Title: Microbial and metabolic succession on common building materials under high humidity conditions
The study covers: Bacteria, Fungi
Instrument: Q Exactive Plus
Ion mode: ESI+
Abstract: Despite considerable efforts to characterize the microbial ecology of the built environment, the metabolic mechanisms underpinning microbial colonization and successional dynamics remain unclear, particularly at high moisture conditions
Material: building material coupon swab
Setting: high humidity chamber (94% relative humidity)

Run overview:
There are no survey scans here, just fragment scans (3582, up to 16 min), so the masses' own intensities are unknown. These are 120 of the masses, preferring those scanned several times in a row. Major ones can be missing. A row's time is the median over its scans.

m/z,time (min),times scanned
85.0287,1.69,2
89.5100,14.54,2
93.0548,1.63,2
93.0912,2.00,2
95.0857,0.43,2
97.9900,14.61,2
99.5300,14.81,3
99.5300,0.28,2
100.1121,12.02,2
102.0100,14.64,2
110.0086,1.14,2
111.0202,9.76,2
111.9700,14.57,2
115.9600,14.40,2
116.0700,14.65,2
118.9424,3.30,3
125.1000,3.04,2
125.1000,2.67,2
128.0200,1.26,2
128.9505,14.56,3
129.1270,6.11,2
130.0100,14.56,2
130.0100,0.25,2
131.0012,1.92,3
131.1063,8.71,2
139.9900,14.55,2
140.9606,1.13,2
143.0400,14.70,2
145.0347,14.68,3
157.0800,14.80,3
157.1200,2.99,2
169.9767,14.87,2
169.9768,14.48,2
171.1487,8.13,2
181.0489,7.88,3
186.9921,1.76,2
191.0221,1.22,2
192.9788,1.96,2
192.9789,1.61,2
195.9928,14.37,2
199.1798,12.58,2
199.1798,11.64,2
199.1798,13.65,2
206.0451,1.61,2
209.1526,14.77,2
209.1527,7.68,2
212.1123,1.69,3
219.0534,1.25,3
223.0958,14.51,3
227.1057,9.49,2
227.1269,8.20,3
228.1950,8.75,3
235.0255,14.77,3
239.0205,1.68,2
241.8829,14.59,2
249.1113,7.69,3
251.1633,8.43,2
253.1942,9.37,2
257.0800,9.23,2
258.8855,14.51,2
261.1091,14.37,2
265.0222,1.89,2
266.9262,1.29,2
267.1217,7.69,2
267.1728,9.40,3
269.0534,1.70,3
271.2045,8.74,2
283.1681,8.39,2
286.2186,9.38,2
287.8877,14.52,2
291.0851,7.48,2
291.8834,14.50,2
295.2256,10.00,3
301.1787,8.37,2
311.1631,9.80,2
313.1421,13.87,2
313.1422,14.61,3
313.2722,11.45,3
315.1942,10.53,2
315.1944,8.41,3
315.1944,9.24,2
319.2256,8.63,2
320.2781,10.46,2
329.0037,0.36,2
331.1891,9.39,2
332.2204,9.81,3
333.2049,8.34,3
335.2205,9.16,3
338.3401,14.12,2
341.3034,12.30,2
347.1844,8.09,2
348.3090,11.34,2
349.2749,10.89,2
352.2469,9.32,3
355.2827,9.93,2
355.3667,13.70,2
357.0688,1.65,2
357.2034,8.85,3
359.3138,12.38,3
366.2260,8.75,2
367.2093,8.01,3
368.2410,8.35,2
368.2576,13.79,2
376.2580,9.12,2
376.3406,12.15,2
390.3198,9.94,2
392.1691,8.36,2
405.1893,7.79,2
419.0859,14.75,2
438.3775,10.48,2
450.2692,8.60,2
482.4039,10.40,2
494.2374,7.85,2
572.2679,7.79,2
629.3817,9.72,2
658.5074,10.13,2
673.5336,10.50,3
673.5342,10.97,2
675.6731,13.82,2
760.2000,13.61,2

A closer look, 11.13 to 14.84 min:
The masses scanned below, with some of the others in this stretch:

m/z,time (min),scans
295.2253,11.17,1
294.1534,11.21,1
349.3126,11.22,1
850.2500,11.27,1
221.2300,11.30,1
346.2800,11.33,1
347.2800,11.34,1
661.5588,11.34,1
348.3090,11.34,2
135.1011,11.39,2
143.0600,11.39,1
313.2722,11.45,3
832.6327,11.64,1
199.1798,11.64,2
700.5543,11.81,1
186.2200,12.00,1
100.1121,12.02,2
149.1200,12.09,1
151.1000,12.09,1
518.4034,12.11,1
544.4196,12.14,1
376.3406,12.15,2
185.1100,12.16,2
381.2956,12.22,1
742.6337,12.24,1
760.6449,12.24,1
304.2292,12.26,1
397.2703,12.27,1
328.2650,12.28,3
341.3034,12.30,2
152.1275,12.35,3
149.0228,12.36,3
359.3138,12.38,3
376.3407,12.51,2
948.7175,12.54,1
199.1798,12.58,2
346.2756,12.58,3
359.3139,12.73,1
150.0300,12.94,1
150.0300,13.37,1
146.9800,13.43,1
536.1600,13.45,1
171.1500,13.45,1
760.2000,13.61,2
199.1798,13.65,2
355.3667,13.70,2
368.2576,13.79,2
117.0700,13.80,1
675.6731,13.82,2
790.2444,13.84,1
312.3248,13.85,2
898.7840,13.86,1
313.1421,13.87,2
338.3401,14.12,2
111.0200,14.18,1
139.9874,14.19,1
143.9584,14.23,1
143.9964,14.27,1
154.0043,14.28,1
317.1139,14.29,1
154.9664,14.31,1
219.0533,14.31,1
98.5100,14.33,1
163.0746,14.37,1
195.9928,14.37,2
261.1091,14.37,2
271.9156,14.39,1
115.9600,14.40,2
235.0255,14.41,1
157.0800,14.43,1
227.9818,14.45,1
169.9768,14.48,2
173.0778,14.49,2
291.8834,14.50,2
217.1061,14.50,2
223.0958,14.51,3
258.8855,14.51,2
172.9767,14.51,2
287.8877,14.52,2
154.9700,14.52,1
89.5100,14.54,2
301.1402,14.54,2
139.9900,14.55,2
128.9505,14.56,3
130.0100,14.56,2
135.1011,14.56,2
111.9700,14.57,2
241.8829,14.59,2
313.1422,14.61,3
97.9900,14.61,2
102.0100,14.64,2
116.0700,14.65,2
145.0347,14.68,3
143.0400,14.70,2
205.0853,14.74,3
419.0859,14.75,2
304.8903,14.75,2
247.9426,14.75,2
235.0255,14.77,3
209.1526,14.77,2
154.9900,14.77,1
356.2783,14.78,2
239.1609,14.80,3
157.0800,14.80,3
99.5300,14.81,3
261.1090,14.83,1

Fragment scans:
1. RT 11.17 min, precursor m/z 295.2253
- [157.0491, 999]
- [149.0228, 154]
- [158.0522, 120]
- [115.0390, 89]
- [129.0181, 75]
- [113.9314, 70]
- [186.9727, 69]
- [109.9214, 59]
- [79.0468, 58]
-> Best ion formula, uncertain: C18H31O3+. Another ion of the same compound would help confirm this. Some main peaks are unassigned, so the spectrum may be mixed.

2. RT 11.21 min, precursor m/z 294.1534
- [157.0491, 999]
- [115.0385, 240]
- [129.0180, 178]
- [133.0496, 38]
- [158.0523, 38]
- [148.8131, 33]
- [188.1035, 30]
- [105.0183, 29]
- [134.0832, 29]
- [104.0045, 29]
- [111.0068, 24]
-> [M+NH4]+ of C12H20O7, probably Triethyl citrate, CCOC(=O)CC(O)(CC(=O)OCC)C(=O)OCC. Likely class: Carboxylic acids and derivatives.
Peak formulas, by exact mass:
- 115.0385: C5H7O3+ loss of C7H17NO4
- 129.0180: C5H5O4+
- 157.0491: C7H9O4+
Chance of each structure for C12H20O7 [M+NH4]+:
- 0.87 Triethyl citrate, CCOC(=O)CC(O)(CC(=O)OCC)C(=O)OCC
- 0.13 none of these

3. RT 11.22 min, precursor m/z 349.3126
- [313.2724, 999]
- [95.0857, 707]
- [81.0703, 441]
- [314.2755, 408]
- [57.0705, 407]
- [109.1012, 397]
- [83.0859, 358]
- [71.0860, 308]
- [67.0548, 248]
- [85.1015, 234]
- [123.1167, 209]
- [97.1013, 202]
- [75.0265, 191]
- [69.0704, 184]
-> Likely the lipid MG 16:0 (C19H38O4, [M+NH4]+). What was isolated is the M+1 isotope of that ion.

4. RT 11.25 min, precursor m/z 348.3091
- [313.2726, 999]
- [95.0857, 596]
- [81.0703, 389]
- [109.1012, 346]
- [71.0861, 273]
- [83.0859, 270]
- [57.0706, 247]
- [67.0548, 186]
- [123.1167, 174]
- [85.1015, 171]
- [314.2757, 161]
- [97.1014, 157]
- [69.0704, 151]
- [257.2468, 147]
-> [M+NH4]+ of C19H38O4. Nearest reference: MG 16:0; the fit is partial. Belongs to monoacylglycerol.
Peak formulas, by exact mass:
- 71.0861: C5H11+
- 81.0703: C6H9+
- 83.0859: C6H11+
- 85.1015: C6H13+
- 95.0857: C7H11+
- 97.1014: C7H13+
- 109.1012: C8H13+
- 123.1167: C9H15+
- 257.2468: C16H33O2+ loss of C3H9NO2
- 313.2726: C19H37O3+ loss of H2O + NH3

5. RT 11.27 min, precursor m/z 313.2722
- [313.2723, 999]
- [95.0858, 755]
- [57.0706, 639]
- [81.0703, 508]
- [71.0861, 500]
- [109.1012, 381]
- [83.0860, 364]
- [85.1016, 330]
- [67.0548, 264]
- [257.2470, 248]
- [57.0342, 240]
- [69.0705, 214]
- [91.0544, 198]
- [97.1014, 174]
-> Ion formula C19H37O3+; adduct and structure open. Likely class: Glycerolipids.
Peak formulas, by exact mass:
- 57.0342: C3H5O+
- 57.0706: C4H9+
- 67.0548: C5H7+
- 69.0705: C5H9+
- 71.0861: C5H11+
- 81.0703: C6H9+
- 83.0860: C6H11+
- 85.1016: C6H13+
- 91.0544: C7H7+
- 95.0858: C7H11+
- 97.1014: C7H13+
- 109.1012: C8H13+
- 257.2470: C16H33O2+ loss of C3H4O
- 313.2723: precursor

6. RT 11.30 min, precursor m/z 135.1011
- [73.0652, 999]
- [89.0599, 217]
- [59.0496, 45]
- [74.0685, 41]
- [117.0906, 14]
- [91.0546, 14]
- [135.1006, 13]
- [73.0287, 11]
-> Ion formula C6H15O3+; adduct and structure open. Likely class: Organooxygen compounds.
Peak formulas, by exact mass:
- 59.0496: C3H7O+ loss of C3H8O2
- 73.0652: C4H9O+ loss of C2H6O2
- 89.0599: C4H9O2+ loss of C2H6O
- 135.1006: precursor

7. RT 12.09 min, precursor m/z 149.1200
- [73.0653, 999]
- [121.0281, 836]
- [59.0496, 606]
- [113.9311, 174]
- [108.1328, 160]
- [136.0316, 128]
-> Formula: undetermined. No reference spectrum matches.

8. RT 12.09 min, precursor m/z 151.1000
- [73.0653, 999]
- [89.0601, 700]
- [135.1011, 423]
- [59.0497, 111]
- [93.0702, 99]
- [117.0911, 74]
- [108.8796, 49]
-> Low-mass fragments fit 93.0702 C7H9+. Formula: undetermined. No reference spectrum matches.

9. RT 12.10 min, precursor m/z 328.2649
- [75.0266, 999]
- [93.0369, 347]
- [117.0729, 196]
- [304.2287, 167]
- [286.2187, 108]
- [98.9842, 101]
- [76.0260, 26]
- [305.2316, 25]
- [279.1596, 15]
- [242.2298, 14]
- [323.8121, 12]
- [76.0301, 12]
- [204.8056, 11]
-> Losses from the precursor: C3H6 to 286.2187. Ranked ion formulas (unconfirmed): C19H38NOS+ 0.15. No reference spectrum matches.

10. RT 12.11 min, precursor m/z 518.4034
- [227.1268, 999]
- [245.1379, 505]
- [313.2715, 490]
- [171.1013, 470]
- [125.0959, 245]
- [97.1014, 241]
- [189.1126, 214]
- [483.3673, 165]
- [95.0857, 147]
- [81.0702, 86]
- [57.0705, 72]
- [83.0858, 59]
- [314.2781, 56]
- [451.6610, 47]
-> Best ion formula, uncertain: C28H56NO7+.
Peak formulas, by exact mass:
- 57.0705: C4H9+
- 81.0702: C6H9+
- 83.0858: C6H11+
- 95.0857: C7H11+
- 97.1014: C7H13+
- 125.0959: C8H13O+
- 171.1013: C9H15O3+
- 189.1126: C9H17O4+
- 227.1268: C12H19O4+
- 245.1379: C12H21O5+
- 313.2715: C19H37O3+
- 483.3673: C28H51O6+ loss of H2O + NH3

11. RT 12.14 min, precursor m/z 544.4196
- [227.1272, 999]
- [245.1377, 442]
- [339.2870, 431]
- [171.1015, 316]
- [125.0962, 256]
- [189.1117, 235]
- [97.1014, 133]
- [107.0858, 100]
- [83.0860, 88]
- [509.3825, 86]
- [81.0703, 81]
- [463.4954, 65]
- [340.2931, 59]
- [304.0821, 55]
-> Best ion formula, uncertain: C30H58NO7+.
Peak formulas, by exact mass:
- 81.0703: C6H9+
- 83.0860: C6H11+
- 97.1014: C7H13+
- 107.0858: C8H11+
- 125.0962: C8H13O+
- 171.1015: C9H15O3+
- 189.1117: C9H17O4+
- 227.1272: C12H19O4+
- 245.1377: C12H21O5+
- 339.2870: C21H39O3+
- 509.3825: C30H53O6+ loss of H2O + NH3

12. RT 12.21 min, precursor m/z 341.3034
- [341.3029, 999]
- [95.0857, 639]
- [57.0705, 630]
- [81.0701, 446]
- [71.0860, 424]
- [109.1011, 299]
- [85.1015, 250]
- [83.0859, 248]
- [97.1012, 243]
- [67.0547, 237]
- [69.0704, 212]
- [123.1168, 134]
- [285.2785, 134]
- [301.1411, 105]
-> Likely the lipid MG 18:0 (C21H42O4, [M+H-H2O]+).
Peak formulas, by exact mass:
- 57.0705: C4H9+
- 67.0547: C5H7+
- 69.0704: C5H9+
- 71.0860: C5H11+
- 81.0701: C6H9+
- 83.0859: C6H11+
- 85.1015: C6H13+
- 95.0857: C7H11+
- 97.1012: C7H13+
- 109.1011: C8H13+
- 123.1168: C9H15+
- 285.2785: C18H37O2+ loss of C3H4O
- 341.3029: precursor

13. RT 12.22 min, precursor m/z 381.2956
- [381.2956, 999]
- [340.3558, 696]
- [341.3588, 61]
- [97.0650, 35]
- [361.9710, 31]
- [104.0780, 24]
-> Ion formula C21H42NaO4+; adduct and structure open. Another ion of the same compound would help confirm this.

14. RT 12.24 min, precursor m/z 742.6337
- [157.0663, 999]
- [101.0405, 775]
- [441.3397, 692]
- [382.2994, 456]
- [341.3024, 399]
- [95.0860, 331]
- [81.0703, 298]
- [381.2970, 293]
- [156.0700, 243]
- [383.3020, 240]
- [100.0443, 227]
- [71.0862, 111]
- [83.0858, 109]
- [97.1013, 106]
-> Low-mass fragments fit 97.1013 C7H13+, 95.0860 C7H11+, 83.0858 C6H11+, 81.0703 C6H9+, 71.0862 C5H11+. Formula: undetermined. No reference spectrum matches.

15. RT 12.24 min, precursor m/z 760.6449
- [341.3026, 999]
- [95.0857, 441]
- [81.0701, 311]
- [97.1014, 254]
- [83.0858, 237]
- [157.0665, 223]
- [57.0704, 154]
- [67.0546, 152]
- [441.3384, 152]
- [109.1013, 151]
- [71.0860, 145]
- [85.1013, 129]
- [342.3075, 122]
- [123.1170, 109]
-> Low-mass fragments fit 123.1170 C9H15+, 109.1013 C8H13+, 97.1014 C7H13+, 95.0857 C7H11+, 85.1013 C6H13+, 83.0858 C6H11+, 81.0701 C6H9+, 71.0860 C5H11+, 67.0546 C5H7+, 57.0704 C4H9+. Formula: undetermined. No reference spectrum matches.

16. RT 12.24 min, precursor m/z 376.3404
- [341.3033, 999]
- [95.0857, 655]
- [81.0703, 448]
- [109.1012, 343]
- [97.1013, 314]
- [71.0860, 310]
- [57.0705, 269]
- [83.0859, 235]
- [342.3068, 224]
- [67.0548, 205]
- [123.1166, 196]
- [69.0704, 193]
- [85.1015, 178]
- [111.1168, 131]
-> [M+NH4]+ of MG 18:0, C21H42O4; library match, given at the level the spectrum supports. The spectrum gives chain length, not branching or attachment site. (monoacylglycerol).
Peak formulas, by exact mass:
- 71.0860: C5H11+
- 81.0703: C6H9+
- 83.0859: C6H11+
- 85.1015: C6H13+
- 95.0857: C7H11+
- 97.1013: C7H13+
- 109.1012: C8H13+
- 111.1168: C8H15+
- 123.1166: C9H15+
- 341.3033: C21H41O3+ loss of H2O + NH3

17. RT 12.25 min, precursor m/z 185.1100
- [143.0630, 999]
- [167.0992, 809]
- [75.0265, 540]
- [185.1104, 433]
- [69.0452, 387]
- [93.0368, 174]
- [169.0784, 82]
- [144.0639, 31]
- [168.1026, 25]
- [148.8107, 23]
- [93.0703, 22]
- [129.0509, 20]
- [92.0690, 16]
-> Losses from the precursor: H2O to 167.0992, C3H6 to 143.0630. Low-mass fragments fit 69.0452 C3H5N2+. Formula: undetermined. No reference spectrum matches.

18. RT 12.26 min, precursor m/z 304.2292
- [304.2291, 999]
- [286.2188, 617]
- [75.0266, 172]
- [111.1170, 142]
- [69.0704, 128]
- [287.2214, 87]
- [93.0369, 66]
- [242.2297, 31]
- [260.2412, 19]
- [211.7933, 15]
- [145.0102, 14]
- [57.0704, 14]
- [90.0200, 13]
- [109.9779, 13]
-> Losses from the precursor: H2O to 286.2188. Ranked ion formulas (unconfirmed): C16H34NO2S+ 0.57. Top candidate: [M+H]+ of C16H33NO2S. If C16H34NO2S+: fragments: 286.2188 C16H32NOS+, 111.1170 C8H15+, 93.0369 C3H9OS+, 75.0266 C3H7S+, 69.0704 C5H9+. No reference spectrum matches.

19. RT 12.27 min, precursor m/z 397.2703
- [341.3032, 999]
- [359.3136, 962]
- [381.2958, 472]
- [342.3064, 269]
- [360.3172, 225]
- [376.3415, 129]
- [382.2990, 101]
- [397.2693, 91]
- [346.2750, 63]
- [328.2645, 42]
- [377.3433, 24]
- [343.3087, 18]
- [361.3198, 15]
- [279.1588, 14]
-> Tentatively the lipid MG 18:0 (C21H42O4, [M+K]+). Some main peaks are unassigned, so the spectrum may be mixed.

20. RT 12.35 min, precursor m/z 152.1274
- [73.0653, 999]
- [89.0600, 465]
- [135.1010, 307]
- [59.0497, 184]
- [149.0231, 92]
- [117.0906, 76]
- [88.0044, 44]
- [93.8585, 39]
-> [M+NH4]+ of C6H14O3, probably 2-(2-Ethoxyethoxy)ethanol, CCOCCOCCO. Likely class: Organooxygen compounds.
Peak formulas, by exact mass:
- 59.0497: C3H7O+
- 73.0653: C4H9O+ from *CCOCC
- 89.0600: C4H9O2+
- 117.0906: C6H13O2+ loss of H2O + NH3
- 135.1010: C6H15O3+ loss of NH3
Chance of each structure for C6H14O3 [M+NH4]+:
- 0.81 2-(2-Ethoxyethoxy)ethanol, CCOCCOCCO
- 0.19 none of these

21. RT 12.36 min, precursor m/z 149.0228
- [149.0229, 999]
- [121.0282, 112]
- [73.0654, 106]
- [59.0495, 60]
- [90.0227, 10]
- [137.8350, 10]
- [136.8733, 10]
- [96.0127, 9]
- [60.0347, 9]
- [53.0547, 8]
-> Ion formula C8H5O3+; adduct and structure open. Possibly formed in the source.

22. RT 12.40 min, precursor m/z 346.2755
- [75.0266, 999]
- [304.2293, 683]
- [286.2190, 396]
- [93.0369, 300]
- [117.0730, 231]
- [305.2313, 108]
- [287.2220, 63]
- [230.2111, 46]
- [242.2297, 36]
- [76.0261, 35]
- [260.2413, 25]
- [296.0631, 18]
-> Losses from the precursor: C3H6 to 304.2293. Ranked ion formulas (unconfirmed): C19H40NO2S+ 0.13. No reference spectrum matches.

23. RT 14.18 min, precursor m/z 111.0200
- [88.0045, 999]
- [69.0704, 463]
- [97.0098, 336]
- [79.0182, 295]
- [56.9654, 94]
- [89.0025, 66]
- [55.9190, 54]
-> Formula: undetermined. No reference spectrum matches.

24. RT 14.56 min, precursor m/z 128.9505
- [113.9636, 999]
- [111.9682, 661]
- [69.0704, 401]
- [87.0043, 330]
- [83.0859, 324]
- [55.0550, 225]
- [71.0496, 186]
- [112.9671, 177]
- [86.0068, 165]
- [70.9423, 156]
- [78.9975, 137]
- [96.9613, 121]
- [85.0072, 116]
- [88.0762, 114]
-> Formula: undetermined. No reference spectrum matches.

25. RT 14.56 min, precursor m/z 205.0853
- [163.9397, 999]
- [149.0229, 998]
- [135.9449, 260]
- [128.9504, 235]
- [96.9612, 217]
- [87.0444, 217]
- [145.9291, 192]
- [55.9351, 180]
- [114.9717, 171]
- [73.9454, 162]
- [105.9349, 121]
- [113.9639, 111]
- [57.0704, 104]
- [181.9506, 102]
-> Best ion formula, uncertain: C12H13O3+. Some main peaks are unassigned, so the spectrum may be mixed.

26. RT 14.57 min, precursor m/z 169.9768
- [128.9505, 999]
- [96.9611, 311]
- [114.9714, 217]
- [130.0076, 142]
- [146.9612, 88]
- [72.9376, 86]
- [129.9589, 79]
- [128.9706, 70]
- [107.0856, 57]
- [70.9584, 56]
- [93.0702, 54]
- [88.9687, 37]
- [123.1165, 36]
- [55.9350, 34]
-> Likely iron adduct ion: FeC4H6N2O2+.

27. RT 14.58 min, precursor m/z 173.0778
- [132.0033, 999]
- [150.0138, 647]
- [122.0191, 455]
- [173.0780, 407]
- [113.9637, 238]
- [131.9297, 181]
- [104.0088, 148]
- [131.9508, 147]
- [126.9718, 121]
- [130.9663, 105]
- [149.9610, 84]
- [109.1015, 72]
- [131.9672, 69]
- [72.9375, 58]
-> Best ion formula, uncertain: C6H14NaO4+. This spectrum alone may not be enough to confirm it. Some main peaks are unassigned, so the spectrum may be mixed.

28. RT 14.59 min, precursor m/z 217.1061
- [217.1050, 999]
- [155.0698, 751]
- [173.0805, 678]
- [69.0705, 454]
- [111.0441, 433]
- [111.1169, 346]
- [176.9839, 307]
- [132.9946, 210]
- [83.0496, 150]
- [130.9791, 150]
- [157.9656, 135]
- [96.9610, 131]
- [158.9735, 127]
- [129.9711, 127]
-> Ranked ion formulas (unconfirmed): C10H17O5+ 0.77. Top candidate: [M+H]+ of C10H16O5. If C10H17O5+: assigned ions: 173.0805 C8H13O4+, 155.0698 C8H11O3+, 111.1169 C8H15+, 111.0441 C6H7O2+, 83.0496 C5H7O+, 69.0705 C5H9+. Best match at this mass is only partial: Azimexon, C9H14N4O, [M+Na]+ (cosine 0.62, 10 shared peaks).

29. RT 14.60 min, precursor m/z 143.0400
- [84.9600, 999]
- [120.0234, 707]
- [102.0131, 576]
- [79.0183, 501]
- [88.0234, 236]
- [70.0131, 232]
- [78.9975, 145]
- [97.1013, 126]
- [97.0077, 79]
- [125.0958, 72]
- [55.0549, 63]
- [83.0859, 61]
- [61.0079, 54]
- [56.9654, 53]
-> Formula: undetermined. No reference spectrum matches.

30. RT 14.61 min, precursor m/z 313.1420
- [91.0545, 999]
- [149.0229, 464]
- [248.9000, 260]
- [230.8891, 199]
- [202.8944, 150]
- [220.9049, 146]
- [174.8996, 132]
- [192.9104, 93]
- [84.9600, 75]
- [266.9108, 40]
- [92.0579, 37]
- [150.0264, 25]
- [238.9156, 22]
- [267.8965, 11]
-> Tentatively Benzyl butyl phthalate, CCCCOC(=O)c1ccccc1C(=O)OCc1ccccc1 or a related isomer (C19H20O4, [M+H]+). Likely class: Benzene and substituted derivatives.
Peak formulas, by exact mass:
- 91.0545: C7H7+
- 149.0229: C8H5O3+ loss of C11H16O

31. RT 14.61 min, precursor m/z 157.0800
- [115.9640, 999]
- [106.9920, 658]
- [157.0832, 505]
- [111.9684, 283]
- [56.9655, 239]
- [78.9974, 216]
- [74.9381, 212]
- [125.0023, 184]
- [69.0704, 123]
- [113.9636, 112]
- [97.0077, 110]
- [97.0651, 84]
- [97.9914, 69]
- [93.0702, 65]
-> Low-mass fragments fit 93.0702 C7H9+, 69.0704 C5H9+. Formula: undetermined. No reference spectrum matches.

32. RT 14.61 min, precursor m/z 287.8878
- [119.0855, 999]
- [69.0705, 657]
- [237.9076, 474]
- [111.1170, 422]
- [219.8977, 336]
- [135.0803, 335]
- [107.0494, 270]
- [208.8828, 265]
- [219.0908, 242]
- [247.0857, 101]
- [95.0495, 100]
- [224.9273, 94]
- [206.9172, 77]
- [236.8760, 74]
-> Low-mass fragments fit 69.0705 C5H9+. Formula: undetermined. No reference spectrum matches.

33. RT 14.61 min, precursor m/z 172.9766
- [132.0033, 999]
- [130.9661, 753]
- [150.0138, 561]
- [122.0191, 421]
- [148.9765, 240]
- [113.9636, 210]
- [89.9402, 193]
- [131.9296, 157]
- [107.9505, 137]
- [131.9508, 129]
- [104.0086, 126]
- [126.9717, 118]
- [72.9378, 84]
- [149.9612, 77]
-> Reads as inorganic or metal-containing ion.

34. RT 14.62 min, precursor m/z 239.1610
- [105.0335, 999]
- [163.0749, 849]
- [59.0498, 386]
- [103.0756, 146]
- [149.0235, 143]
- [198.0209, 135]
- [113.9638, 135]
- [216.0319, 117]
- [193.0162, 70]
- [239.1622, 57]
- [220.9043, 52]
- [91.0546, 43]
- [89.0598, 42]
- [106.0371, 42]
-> Best ion formula, uncertain: C12H24NaO3+. This spectrum alone may not be enough to confirm it.

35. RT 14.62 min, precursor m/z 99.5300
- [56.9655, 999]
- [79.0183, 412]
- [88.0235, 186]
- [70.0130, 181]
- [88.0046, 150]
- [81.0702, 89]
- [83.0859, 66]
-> Formula: undetermined. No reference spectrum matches.

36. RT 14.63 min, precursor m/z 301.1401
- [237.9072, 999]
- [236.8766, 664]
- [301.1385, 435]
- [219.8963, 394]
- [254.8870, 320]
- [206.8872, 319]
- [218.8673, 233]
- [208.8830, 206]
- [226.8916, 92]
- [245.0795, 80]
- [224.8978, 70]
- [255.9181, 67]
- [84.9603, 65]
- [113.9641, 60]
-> Best ion formula, uncertain: C18H21O4+. Possibly formed in the source. Some main peaks are unassigned, so the spectrum may be mixed.

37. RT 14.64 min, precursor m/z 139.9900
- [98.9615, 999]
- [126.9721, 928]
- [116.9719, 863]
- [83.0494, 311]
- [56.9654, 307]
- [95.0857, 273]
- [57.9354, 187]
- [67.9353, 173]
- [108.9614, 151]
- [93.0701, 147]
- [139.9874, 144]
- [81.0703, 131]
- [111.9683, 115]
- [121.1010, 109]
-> Formula: undetermined. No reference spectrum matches.

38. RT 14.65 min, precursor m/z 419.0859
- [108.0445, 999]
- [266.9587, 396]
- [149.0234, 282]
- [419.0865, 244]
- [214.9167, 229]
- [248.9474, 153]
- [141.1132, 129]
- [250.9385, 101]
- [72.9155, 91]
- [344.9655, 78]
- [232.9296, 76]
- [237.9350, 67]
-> Reads as inorganic or metal-containing ion. A better scan would help confirm this.

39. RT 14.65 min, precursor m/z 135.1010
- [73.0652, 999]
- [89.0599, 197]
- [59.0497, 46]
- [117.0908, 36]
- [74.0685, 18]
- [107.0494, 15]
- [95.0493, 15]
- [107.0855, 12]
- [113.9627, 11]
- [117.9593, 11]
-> [M+H]+ of C6H14O3, probably 2-(2-Ethoxyethoxy)ethanol, CCOCCOCCO. Likely class: Organooxygen compounds.
Peak formulas, by exact mass:
- 59.0497: C3H7O+ loss of C3H8O2
- 73.0652: C4H9O+ from *CCOCC
- 89.0599: C4H9O2+ loss of C2H6O
Chance of each structure for C6H14O3 [M+H]+:
- 0.80 2-(2-Ethoxyethoxy)ethanol, CCOCCOCCO
- 0.20 none of these

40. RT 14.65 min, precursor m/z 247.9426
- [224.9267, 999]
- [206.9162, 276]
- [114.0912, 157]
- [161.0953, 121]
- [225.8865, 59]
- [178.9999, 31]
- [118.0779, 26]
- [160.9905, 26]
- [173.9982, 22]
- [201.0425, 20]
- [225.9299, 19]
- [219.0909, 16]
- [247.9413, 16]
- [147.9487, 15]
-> Likely iron adduct ion: FeC6H8O5S+.

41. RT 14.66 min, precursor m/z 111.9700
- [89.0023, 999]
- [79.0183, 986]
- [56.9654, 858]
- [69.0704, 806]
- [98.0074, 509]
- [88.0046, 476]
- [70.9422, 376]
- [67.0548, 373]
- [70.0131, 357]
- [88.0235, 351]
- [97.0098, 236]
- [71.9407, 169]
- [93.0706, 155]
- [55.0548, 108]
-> Formula: undetermined. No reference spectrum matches.

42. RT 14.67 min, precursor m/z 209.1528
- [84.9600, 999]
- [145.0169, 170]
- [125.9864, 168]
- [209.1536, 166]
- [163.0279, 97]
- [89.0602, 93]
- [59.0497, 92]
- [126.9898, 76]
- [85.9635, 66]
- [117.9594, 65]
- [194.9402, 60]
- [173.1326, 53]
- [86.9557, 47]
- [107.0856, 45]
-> Ion formula C13H21O2+; adduct and structure open. A better scan would help confirm this. Some main peaks are unassigned, so the spectrum may be mixed.

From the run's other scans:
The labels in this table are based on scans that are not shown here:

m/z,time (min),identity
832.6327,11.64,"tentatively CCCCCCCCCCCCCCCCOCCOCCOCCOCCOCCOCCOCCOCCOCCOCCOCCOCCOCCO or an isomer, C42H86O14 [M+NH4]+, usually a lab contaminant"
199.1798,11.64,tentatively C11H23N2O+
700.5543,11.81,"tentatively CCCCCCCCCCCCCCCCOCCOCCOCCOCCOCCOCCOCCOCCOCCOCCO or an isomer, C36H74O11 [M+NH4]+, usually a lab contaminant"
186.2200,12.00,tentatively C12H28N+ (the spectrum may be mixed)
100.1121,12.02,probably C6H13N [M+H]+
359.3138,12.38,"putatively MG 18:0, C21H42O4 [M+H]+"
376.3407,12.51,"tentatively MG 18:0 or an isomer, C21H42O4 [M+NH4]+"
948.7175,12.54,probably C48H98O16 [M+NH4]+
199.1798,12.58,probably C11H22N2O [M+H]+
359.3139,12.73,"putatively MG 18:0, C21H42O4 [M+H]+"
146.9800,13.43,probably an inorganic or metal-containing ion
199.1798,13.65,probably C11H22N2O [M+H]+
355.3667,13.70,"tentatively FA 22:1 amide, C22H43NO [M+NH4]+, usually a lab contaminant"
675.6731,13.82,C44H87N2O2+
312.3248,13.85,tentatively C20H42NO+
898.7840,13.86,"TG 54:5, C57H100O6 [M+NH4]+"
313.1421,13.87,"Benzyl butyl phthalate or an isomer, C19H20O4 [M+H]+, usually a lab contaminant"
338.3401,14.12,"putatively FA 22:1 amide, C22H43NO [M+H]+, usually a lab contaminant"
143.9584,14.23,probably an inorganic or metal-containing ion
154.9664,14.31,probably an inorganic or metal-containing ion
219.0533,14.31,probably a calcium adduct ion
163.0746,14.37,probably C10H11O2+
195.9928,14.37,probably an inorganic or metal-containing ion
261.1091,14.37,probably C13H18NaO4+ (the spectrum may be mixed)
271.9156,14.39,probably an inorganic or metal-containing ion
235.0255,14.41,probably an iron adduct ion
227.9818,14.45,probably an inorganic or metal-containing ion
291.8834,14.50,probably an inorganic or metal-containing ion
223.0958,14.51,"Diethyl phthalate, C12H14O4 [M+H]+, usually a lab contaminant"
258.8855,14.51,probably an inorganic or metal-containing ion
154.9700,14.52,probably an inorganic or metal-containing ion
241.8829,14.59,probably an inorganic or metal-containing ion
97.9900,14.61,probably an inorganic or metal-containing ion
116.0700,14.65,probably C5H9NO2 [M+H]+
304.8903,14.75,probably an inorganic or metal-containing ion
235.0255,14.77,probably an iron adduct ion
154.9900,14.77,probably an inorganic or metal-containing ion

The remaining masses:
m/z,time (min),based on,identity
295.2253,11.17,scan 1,tentatively C18H31O3+ (the spectrum may be mixed)
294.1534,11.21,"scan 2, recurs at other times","likely Triethyl citrate, C12H20O7 [M+NH4]+, usually a lab contaminant (perhaps background, or a peak's tail)"
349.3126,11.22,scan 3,perhaps an isotope peak of C19H42NO4+
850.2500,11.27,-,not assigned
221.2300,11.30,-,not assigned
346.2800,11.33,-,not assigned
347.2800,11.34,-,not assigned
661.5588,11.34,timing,probably [2M+H]+ of the molecule that gives 348.3090 (tentatively MG 16:0 or an isomer)
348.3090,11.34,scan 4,"tentatively MG 16:0 or an isomer, C19H38O4 [M+NH4]+"
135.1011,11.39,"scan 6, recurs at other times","C6H15O3+ (perhaps background, or a peak's tail)"
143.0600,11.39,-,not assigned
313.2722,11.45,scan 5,C19H37O3+
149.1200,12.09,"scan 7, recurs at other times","not assigned (perhaps background, or a peak's tail)"
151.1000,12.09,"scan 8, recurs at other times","not assigned (perhaps background, or a peak's tail)"
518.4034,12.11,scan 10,tentatively C28H56NO7+
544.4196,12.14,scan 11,tentatively C30H58NO7+
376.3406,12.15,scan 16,"putatively MG 18:0, C21H42O4 [M+NH4]+"
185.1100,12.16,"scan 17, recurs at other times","not assigned (perhaps background, or a peak's tail)"
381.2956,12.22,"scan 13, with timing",probably [M+Na]+ of the molecule that gives 376.3406 (putatively MG 18:0)
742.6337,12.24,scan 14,not assigned
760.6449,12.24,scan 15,not assigned
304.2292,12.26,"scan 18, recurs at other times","not assigned (perhaps background, or a peak's tail)"
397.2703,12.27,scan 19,"tentatively MG 18:0, C21H42O4 [M+K]+ (the spectrum may be mixed)"
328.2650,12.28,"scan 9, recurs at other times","not assigned (perhaps background, or a peak's tail)"
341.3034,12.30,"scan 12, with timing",probably [M+H-H2O]+ of the molecule that gives 359.3138 (putatively MG 18:0)
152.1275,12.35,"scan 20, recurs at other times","likely 2-(2-Ethoxyethoxy)ethanol, C6H14O3 [M+NH4]+, usually a lab contaminant (perhaps background, or a peak's tail)"
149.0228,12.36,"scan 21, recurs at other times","probably C8H5O3+ (perhaps background, or a peak's tail)"
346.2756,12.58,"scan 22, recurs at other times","not assigned (perhaps background, or a peak's tail)"
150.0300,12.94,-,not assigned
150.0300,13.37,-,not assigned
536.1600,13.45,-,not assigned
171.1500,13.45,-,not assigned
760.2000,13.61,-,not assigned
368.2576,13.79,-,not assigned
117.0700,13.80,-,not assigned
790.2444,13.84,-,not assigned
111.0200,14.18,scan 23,not assigned
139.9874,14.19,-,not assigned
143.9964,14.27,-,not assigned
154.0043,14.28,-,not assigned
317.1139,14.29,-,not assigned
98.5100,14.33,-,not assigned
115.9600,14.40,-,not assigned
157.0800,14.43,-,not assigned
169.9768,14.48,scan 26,probably an iron adduct ion
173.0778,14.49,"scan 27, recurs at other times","tentatively C6H14NaO4+ (the spectrum may be mixed) (perhaps background, or a peak's tail)"
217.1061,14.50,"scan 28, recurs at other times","not assigned (perhaps background, or a peak's tail)"
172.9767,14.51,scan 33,probably an inorganic or metal-containing ion
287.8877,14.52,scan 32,not assigned
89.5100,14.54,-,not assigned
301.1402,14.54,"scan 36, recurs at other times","tentatively C18H21O4+ (the spectrum may be mixed) (perhaps background, or a peak's tail)"
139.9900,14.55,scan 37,not assigned
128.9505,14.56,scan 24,not assigned
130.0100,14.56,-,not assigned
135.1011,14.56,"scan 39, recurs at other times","likely 2-(2-Ethoxyethoxy)ethanol, C6H14O3 [M+H]+, usually a lab contaminant (perhaps background, or a peak's tail)"
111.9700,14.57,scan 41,not assigned
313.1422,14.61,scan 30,"tentatively Benzyl butyl phthalate or an isomer, C19H20O4 [M+H]+, usually a lab contaminant"
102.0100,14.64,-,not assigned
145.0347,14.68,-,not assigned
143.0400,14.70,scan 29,not assigned
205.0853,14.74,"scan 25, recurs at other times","tentatively C12H13O3+ (the spectrum may be mixed) (perhaps background, or a peak's tail)"
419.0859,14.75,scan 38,probably an inorganic or metal-containing ion
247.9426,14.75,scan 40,probably an iron adduct ion
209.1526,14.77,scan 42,probably C13H21O2+ (the spectrum may be mixed)
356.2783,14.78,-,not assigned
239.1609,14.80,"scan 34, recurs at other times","tentatively C12H24NaO3+ (perhaps background, or a peak's tail)"
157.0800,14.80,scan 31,not assigned
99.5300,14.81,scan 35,not assigned
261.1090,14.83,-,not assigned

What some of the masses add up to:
- At 11.34 min, 2 masses probably come from one molecule, tentatively MG 16:0 or an isomer (C19H38O4): 348.3090 [M+NH4]+ and 661.5588 [2M+H]+.
- At 12.15 min, 2 masses probably come from one molecule, putatively MG 18:0 (C21H42O4): 376.3406 [M+NH4]+ and 381.2956 [M+Na]+.
- At 12.38 min, 2 masses probably come from one molecule, putatively MG 18:0 (C21H42O4): 359.3138 [M+H]+ and 341.3034 [M+H-H2O]+.